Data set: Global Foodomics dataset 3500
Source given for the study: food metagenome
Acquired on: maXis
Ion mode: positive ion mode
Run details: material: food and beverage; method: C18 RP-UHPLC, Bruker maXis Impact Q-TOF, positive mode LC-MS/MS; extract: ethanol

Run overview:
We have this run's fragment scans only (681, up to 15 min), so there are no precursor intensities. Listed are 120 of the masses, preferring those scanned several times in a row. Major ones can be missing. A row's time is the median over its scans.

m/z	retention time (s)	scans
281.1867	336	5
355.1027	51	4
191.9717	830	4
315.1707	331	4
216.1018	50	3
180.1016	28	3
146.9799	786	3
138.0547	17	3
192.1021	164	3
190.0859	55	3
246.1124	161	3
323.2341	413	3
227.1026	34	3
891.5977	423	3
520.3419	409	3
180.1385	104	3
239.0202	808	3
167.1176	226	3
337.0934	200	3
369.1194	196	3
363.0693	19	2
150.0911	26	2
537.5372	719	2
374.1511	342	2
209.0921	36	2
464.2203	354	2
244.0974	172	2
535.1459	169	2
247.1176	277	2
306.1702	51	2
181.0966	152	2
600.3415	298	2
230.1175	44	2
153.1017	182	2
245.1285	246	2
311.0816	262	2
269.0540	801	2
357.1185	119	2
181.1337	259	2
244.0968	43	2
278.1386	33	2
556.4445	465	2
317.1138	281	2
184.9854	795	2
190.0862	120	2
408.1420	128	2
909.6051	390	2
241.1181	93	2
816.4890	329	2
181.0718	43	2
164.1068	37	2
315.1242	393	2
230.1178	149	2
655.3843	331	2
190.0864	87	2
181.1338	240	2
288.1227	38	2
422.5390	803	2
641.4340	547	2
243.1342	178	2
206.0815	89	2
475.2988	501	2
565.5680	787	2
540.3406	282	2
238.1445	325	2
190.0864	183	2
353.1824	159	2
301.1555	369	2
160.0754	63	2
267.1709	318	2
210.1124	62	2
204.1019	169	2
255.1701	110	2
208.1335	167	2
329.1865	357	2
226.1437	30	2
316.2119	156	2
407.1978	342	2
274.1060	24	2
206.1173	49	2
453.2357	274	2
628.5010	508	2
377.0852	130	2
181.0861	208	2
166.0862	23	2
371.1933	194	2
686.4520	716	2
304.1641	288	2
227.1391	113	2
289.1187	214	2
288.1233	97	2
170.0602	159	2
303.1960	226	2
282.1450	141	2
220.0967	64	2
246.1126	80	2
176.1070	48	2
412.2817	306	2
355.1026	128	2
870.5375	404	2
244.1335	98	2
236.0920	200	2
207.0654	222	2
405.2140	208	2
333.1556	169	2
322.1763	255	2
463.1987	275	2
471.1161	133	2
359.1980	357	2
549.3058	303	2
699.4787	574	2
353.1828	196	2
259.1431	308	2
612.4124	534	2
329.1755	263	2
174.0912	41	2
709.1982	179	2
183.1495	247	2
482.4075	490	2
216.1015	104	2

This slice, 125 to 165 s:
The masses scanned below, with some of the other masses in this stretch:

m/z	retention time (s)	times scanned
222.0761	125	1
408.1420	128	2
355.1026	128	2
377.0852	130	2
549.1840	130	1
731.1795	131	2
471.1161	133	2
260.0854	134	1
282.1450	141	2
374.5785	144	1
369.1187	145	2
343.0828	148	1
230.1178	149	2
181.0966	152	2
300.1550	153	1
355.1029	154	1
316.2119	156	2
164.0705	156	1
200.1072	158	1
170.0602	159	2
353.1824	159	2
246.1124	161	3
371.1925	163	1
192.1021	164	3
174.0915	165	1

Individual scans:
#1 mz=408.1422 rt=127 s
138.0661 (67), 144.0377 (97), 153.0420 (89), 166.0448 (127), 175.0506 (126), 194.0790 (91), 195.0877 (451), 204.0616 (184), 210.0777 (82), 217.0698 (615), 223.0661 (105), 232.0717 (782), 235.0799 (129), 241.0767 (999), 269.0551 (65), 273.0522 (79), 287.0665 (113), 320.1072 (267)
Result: Ranked ion formulas (unconfirmed): C19H26N3O3S2+ 0.19. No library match.

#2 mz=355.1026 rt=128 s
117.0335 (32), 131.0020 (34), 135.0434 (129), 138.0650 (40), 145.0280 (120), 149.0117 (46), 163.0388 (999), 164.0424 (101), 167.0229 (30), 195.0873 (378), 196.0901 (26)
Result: C16H18O9, [M+H]+: Chlorogenic Acid or an isomer (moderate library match). O=C(C=Cc1ccc(O)c(O)c1)OC1CC(O)(C(=O)O)CC(O)C1O Ambiguous: Cryptochlorogenic acid (O=C(C=Cc1ccc(O)c(O)c1)OC1C(O)CC(O)(C(=O)O)CC1O) fits too.
Peak assignments: 117.0335 = C8H5O+ | 135.0434 = C8H7O2+ | 145.0280 = C9H5O2+ | 163.0388 = C9H7O3+

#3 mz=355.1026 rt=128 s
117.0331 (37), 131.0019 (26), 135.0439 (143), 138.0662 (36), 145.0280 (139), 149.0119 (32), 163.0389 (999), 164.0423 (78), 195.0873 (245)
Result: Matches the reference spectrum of Chlorogenic Acid. Formula C16H18O9, ion [M+H]+, structure O=C(C=Cc1ccc(O)c(O)c1)OC1CC(O)(C(=O)O)CC(O)C1O. The spectrum does not separate it from Cryptochlorogenic acid (O=C(C=Cc1ccc(O)c(O)c1)OC1C(O)CC(O)(C(=O)O)CC1O).
Peak assignments: 117.0331 = C8H5O+ | 135.0439 = C8H7O2+ | 145.0280 = C9H5O2+ | 163.0389 = C9H7O3+

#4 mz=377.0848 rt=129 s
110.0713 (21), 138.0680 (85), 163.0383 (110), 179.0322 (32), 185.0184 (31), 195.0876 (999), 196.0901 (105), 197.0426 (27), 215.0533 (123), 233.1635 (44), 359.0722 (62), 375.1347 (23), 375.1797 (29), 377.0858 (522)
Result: Elutes with scan 3, and together they fit one molecule, C16H18O9, as [M+H]+ there and [M+Na]+ here. So this ion is probably C16H18NaO9+.

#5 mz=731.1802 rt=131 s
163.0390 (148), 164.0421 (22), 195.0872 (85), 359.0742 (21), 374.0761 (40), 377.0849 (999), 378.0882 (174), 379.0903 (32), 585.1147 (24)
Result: Appears at about the same time as scan 3, and together they fit one molecule, C16H18O9, as [M+H]+ there and [2M+Na]+ here. That would make the ion C32H36NaO18+.
Peak assignments: 163.0390 = C9H7O3+ | 195.0872 = C7H15O6+

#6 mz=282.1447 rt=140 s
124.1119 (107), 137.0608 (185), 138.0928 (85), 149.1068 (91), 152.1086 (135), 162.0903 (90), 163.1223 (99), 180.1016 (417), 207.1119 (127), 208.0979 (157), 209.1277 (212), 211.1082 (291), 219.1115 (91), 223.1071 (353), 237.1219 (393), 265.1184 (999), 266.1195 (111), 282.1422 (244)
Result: Best ion formula, uncertain: C13H20N3O4+. (p = 0.82).
Peak assignments: 124.1119 = C8H14N+ | 149.1068 = C9H13N2+ | 162.0903 = C10H12NO+ | 163.1223 = C10H15N2+ | 180.1016 = C10H14NO2+ | 207.1119 = C11H15N2O2+ (C2H5NO2 lost) | 208.0979 = C11H14NO3+ (C2H6N2O lost) | 209.1277 = C11H17N2O2+ (C2H3NO2 lost) | 211.1082 = C10H15N2O3+ (C3H5NO lost) | 219.1115 = C12H15N2O2+ (CH5NO2 lost) | 223.1071 = C11H15N2O3+ (C2H5NO lost) | 237.1219 = C12H17N2O3+ (CH3NO lost) | 265.1184 = C13H17N2O4+ (NH3 lost) | 282.1422 = C13H20N3O4+ (precursor)

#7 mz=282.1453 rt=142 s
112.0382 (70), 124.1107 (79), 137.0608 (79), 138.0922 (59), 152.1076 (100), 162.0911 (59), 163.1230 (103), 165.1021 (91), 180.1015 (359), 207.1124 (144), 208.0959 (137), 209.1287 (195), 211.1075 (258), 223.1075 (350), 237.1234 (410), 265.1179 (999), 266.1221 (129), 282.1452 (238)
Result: Best ion formula, uncertain: C13H20N3O4+. (p = 0.82).
Peak assignments: 112.0382 = C5H6NO2+ | 138.0922 = C8H12NO+ | 152.1076 = C9H14NO+ | 162.0911 = C10H12NO+ | 163.1230 = C10H15N2+ | 165.1021 = C9H13N2O+ | 180.1015 = C10H14NO2+ | 207.1124 = C11H15N2O2+ (C2H5NO2 lost) | 208.0959 = C11H14NO3+ (C2H6N2O lost) | 209.1287 = C11H17N2O2+ (C2H3NO2 lost) | 211.1075 = C10H15N2O3+ (C3H5NO lost) | 223.1075 = C11H15N2O3+ (C2H5NO lost) | 237.1234 = C12H17N2O3+ (CH3NO lost) | 265.1179 = C13H17N2O4+ (NH3 lost) | 282.1452 = C13H20N3O4+ (precursor)

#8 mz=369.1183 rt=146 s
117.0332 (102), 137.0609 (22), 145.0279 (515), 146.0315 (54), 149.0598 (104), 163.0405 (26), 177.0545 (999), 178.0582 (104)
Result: [M+H]+ of C17H20O9: 3-O-Feruloylquinic acid, COc1cc(C=CC(=O)OC2CC(O)(C(=O)O)CC(O)C2O)ccc1O, or an isomer much like it. (p = 0.96).
Peak assignments: 117.0332 = C8H5O+ | 145.0279 = C9H5O2+ | 149.0598 = C9H9O2+ | 177.0545 = C10H9O3+
Possible structures for C17H20O9 [M+H]+ (probability): 3-O-Feruloylquinic acid, COc1cc(C=CC(=O)OC2CC(O)(C(=O)O)CC(O)C2O)ccc1O, p=0.34 | COc1ccc(C=CC(=O)OC2CC(O)(C(=O)O)CC(O)C2O)cc1O, p=0.08 | 4-Feruloylquinic acid, COc1cc(C=CC(=O)OC2C(O)CC(O)(C(=O)O)CC2O)ccc1O, p=0.04 | something else, p=0.54

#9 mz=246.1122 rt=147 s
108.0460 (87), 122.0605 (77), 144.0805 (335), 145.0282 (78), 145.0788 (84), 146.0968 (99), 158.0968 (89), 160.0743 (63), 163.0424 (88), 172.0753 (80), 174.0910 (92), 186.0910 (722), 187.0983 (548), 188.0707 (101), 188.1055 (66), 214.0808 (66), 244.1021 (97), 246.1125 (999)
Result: Ion formula C14H16NO3+; adduct and structure open. (p = 0.98).
Peak assignments: 122.0605 = C7H8NO+ | 144.0805 = C10H10N+ | 145.0282 = C9H5O2+ | 146.0968 = C10H12N+ | 158.0968 = C11H12N+ (C3H4O3 lost) | 172.0753 = C11H10NO+ (C3H6O2 lost) | 174.0910 = C11H12NO+ (C3H4O2 lost) | 186.0910 = C12H12NO+ (C2H4O2 lost) | 187.0983 = C12H13NO+• | 188.0707 = C11H10NO2+ (C3H6O lost) | 246.1125 = C14H16NO3+ (precursor)

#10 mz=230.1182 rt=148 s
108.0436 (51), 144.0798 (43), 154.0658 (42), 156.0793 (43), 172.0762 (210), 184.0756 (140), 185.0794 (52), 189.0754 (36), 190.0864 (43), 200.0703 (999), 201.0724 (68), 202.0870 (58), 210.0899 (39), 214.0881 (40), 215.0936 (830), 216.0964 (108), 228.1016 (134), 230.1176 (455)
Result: Likely formula C14H15NO2 ([M+H]+, ion C14H16NO2+). (p = 0.93).
Peak assignments: 108.0436 = C6H6NO+ | 144.0798 = C10H10N+ (C4H6O2 lost) | 154.0658 = C11H8N+ (C3H8O2 lost) | 172.0762 = C11H10NO+ (C3H6O lost) | 184.0756 = C12H10NO+ (C2H6O lost) | 190.0864 = C11H12NO2+ (C3H4 lost) | 200.0703 = C12H10NO2+ (C2H6 lost) | 202.0870 = C12H12NO2+ (C2H4 lost) | 215.0936 = C13H13NO2+• | 230.1176 = C14H16NO2+ (precursor)

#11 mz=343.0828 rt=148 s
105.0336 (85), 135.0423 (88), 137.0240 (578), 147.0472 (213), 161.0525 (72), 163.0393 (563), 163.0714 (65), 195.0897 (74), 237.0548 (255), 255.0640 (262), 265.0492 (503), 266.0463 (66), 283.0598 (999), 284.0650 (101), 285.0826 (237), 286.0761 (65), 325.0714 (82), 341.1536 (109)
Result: Ion formula C18H15O7+; adduct and structure open. (p = 0.95).
Peak assignments: 105.0336 = C7H5O+ | 137.0240 = C7H5O3+ | 163.0393 = C9H7O3+ | 237.0548 = C15H9O3+ | 255.0640 = C15H11O4+ (C3H4O3 lost) | 265.0492 = C16H9O4+ (C2H6O3 lost) | 283.0598 = C16H11O5+ (C2H4O2 lost) | 325.0714 = C18H13O6+ (H2O lost)

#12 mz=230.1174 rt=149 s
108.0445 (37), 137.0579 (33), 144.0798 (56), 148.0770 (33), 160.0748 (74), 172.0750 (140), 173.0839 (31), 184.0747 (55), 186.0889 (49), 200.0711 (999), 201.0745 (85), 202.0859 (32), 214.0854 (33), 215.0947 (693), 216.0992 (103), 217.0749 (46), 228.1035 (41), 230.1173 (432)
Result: Ion formula C14H16NO2+; adduct and structure open. (p = 1.00).
Peak assignments: 144.0798 = C10H10N+ (C4H6O2 lost) | 160.0748 = C10H10NO+ (C4H6O lost) | 172.0750 = C11H10NO+ (C3H6O lost) | 184.0747 = C12H10NO+ (C2H6O lost) | 200.0711 = C12H10NO2+ (C2H6 lost) | 215.0947 = C13H13NO2+• | 230.1173 = C14H16NO2+ (precursor)

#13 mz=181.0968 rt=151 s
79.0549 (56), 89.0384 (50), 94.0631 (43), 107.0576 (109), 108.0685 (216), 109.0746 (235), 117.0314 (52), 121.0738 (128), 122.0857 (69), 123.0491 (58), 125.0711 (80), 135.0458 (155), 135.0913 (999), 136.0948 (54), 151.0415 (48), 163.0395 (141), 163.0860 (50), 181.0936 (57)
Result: Ion formula C9H13N2O2+; adduct and structure open. A better scan would help confirm this. (p = 0.92).
Peak assignments: 79.0549 = C6H7+ | 89.0384 = C7H5+ (C2H8N2O2 lost) | 108.0685 = C6H8N2+• | 125.0711 = C6H9N2O+ (C3H4O lost) | 135.0913 = C8H11N2+ (CH2O2 lost) | 163.0860 = C9H11N2O+ (H2O lost)

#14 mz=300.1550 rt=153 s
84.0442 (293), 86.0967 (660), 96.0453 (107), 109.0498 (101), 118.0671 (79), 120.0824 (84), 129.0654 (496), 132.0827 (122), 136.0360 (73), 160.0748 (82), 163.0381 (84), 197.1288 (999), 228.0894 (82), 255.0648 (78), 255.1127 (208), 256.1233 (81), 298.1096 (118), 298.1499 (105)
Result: Best ion formula, uncertain: C13H22N3O5+. (p = 0.66).
Peak assignments: 84.0442 = C4H6NO+ | 86.0967 = C5H12N+ | 96.0453 = C5H6NO+ | 109.0498 = C3H9O4+ | 129.0654 = C5H9N2O2+ | 160.0748 = C10H10NO+ | 163.0381 = C9H7O3+ | 197.1288 = C10H17N2O2+

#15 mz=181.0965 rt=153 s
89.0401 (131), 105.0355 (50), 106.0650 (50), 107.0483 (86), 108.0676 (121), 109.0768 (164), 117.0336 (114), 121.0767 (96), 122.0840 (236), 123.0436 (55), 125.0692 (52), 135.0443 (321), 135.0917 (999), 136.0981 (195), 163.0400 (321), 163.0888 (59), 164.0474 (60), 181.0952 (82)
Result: Best ion formula, uncertain: C9H13N2O2+. A better scan would help confirm this. (p = 0.69).
Peak assignments: 106.0650 = C7H8N+ (C2H5NO2 lost) | 107.0483 = C7H7O+ (C2H6N2O lost) | 108.0676 = C6H8N2+• | 109.0768 = C6H9N2+ (C3H4O2 lost) | 117.0336 = C8H5O+ | 121.0767 = C7H9N2+ (C2H4O2 lost) | 122.0840 = C7H10N2+• | 123.0436 = C7H7O2+ (C2H6N2 lost) | 135.0443 = C8H7O2+ (CH6N2 lost) | 135.0917 = C8H11N2+ (CH2O2 lost) | 181.0952 = C9H13N2O2+ (precursor)

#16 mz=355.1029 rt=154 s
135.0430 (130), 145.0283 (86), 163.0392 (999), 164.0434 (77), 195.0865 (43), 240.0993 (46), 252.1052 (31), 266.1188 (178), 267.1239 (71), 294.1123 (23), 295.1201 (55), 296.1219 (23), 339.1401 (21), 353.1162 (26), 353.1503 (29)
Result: Likely formula C16H18O9 ([M+H]+, ion C16H19O9+). (p = 0.94).
Peak assignments: 135.0430 = C8H7O2+ | 145.0283 = C9H5O2+ | 163.0392 = C9H7O3+

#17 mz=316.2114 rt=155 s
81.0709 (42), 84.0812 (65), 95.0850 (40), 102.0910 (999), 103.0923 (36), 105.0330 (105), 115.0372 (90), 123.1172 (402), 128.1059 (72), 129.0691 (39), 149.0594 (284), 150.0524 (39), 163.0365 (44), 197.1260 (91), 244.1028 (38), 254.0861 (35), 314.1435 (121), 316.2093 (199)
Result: Likely formula C16H29NO5 ([M+H]+, ion C16H30NO5+). (p = 0.86).
Peak assignments: 84.0812 = C5H10N+ | 95.0850 = C7H11+ | 102.0910 = C5H12NO+ | 105.0330 = C7H5O+ | 123.1172 = C9H15+ | 128.1059 = C7H14NO+ | 149.0594 = C9H9O2+ | 316.2093 = C16H30NO5+ (precursor)
Possible structures for C16H29NO5 [M+H]+ (probability): COC(=O)CCC(=O)OCCN1C(C)(C)CC(O)CC1(C)C, p=0.11 | COC(=O)CCC(=O)OC1CC(C)(C)N(CCO)C(C)(C)C1 (in silico), p=0.06 | something else, p=0.83

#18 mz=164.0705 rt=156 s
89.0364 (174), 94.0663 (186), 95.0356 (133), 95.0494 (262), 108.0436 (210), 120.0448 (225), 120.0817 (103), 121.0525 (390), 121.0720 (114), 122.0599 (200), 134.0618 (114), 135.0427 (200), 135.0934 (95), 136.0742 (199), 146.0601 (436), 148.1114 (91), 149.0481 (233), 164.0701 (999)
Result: Ion formula C9H10NO2+; adduct and structure open. (p = 0.96).
Peak assignments: 95.0356 = C5H5NO+• | 95.0494 = C6H7O+ (C3H3NO lost) | 108.0436 = C6H6NO+ (C3H4O lost) | 120.0448 = C7H6NO+ (C2H4O lost) | 121.0525 = C7H7NO+• | 122.0599 = C7H8NO+ (C2H2O lost) | 146.0601 = C9H8NO+ (H2O lost) | 164.0701 = C9H10NO2+ (precursor)
Possible structures (probability): Adrenalone, CNCC(=O)c1ccc(O)c(O)c1 as [M+H-H2O]+, p=0.21 | 1,6,7,8-tetrahydroquinoline-2,5-dione, O=C1CCCc2[nH]c(=O)ccc21 as [M+H]+, p=0.12 | N-methyl-5,6-dihydroxyindole, Cn1ccc2cc(O)c(O)cc21 as [M+H]+, p=0.07 | something else, p=0.60

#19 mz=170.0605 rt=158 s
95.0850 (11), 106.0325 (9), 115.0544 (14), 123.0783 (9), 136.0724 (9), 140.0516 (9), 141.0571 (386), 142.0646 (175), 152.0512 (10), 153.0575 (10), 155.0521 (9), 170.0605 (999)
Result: Ion formula C11H8NO+; adduct and structure open. (p = 0.99).
Peak assignments: 141.0571 = C10H7N+• | 142.0646 = C10H8N+ (CO lost) | 170.0605 = C11H8NO+ (precursor)

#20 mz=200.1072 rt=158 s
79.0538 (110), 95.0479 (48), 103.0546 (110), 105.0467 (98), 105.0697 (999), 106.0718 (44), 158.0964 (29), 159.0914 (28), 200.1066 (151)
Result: Ion formula C13H14NO+; adduct and structure open. (p = 0.99).
Peak assignments: 79.0538 = C6H7+ | 103.0546 = C8H7+ (C5H7NO lost) | 105.0697 = C8H9+ (C5H5NO lost) | 200.1066 = C13H14NO+ (precursor)

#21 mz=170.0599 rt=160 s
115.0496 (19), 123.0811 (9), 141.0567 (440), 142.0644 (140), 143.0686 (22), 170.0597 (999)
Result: Likely formula C11H7NO ([M+H]+, ion C11H8NO+). (p = 0.82).
Peak assignments: 141.0567 = C10H7N+• | 142.0644 = C10H8N+ (CO lost) | 170.0597 = C11H8NO+ (precursor)

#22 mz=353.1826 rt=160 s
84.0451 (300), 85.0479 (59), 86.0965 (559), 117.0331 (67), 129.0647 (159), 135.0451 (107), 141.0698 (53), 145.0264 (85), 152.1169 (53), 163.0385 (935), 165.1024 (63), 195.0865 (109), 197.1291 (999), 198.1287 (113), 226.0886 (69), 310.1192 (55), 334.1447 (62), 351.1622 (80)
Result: Fragments with one fitting formula: 141.0698 C11H9+, 86.0965 C5H12N+, 84.0451 C4H6NO+. Ranked ion formulas (unconfirmed): C16H25N4O5+ 0.13. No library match.

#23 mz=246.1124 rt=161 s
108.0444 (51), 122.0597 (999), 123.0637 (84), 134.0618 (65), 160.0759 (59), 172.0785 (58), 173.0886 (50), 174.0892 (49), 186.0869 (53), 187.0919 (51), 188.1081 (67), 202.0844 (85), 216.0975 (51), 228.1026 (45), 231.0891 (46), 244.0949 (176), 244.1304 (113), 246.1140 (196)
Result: Best ion formula, uncertain: C14H16NO3+. (p = 0.83).
Peak assignments: 108.0444 = C6H6NO+ | 122.0597 = C7H8NO+ | 160.0759 = C10H10NO+ (C4H6O2 lost) | 228.1026 = C14H14NO2+ (H2O lost) | 246.1140 = C14H16NO3+ (precursor)

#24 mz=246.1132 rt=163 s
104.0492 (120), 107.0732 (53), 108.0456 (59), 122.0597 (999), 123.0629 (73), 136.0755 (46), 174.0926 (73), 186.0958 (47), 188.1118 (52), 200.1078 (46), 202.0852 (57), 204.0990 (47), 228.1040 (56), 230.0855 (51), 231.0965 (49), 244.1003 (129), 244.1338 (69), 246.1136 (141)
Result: Ion formula C14H16NO3+; adduct and structure open. (p = 0.98).
Peak assignments: 104.0492 = C7H6N+ | 122.0597 = C7H8NO+ | 136.0755 = C8H10NO+ | 200.1078 = C13H14NO+ (CH2O2 lost) | 202.0852 = C12H12NO2+ (C2H4O lost) | 246.1136 = C14H16NO3+ (precursor)

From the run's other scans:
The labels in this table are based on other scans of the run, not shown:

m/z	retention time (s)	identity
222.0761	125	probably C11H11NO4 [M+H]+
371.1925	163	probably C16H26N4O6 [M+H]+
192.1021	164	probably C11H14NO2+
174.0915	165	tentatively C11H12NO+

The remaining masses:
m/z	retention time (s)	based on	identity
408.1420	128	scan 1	unknown
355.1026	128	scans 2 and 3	putatively Chlorogenic Acid or an isomer, C16H18O9 [M+H]+
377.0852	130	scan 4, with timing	probably [M+Na]+ of the molecule that gives 355.1026 (putatively Chlorogenic Acid or an isomer)
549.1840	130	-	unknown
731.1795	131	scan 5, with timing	probably [2M+Na]+ of the molecule that gives 355.1026 (putatively Chlorogenic Acid or an isomer)
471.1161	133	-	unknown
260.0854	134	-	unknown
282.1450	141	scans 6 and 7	tentatively C13H20N3O4+
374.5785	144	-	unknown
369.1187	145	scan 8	3-O-Feruloylquinic acid or an isomer, C17H20O9 [M+H]+
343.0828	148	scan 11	C18H15O7+
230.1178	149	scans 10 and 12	probably C14H15NO2 [M+H]+
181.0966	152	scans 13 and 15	probably C9H13N2O2+
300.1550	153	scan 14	tentatively C13H22N3O5+
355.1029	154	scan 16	probably C16H18O9 [M+H]+
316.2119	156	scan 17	probably C16H29NO5 [M+H]+
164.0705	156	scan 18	C9H10NO2+
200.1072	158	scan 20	C13H14NO+
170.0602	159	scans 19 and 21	probably C11H7NO [M+H]+
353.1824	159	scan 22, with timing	probably [M+H-H2O]+ of the molecule that gives 371.1925 (C16H26N4O6)
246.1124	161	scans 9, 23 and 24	C14H16NO3+

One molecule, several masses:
- At 128 s, 3 masses probably come from one molecule, putatively Chlorogenic Acid or an isomer (C16H18O9): 355.1026 [M+H]+, 377.0852 [M+Na]+ and 731.1795 [2M+Na]+.
- At 163 s, 2 masses probably come from one molecule, C16H26N4O6: 371.1925 [M+H]+ and 353.1824 [M+H-H2O]+.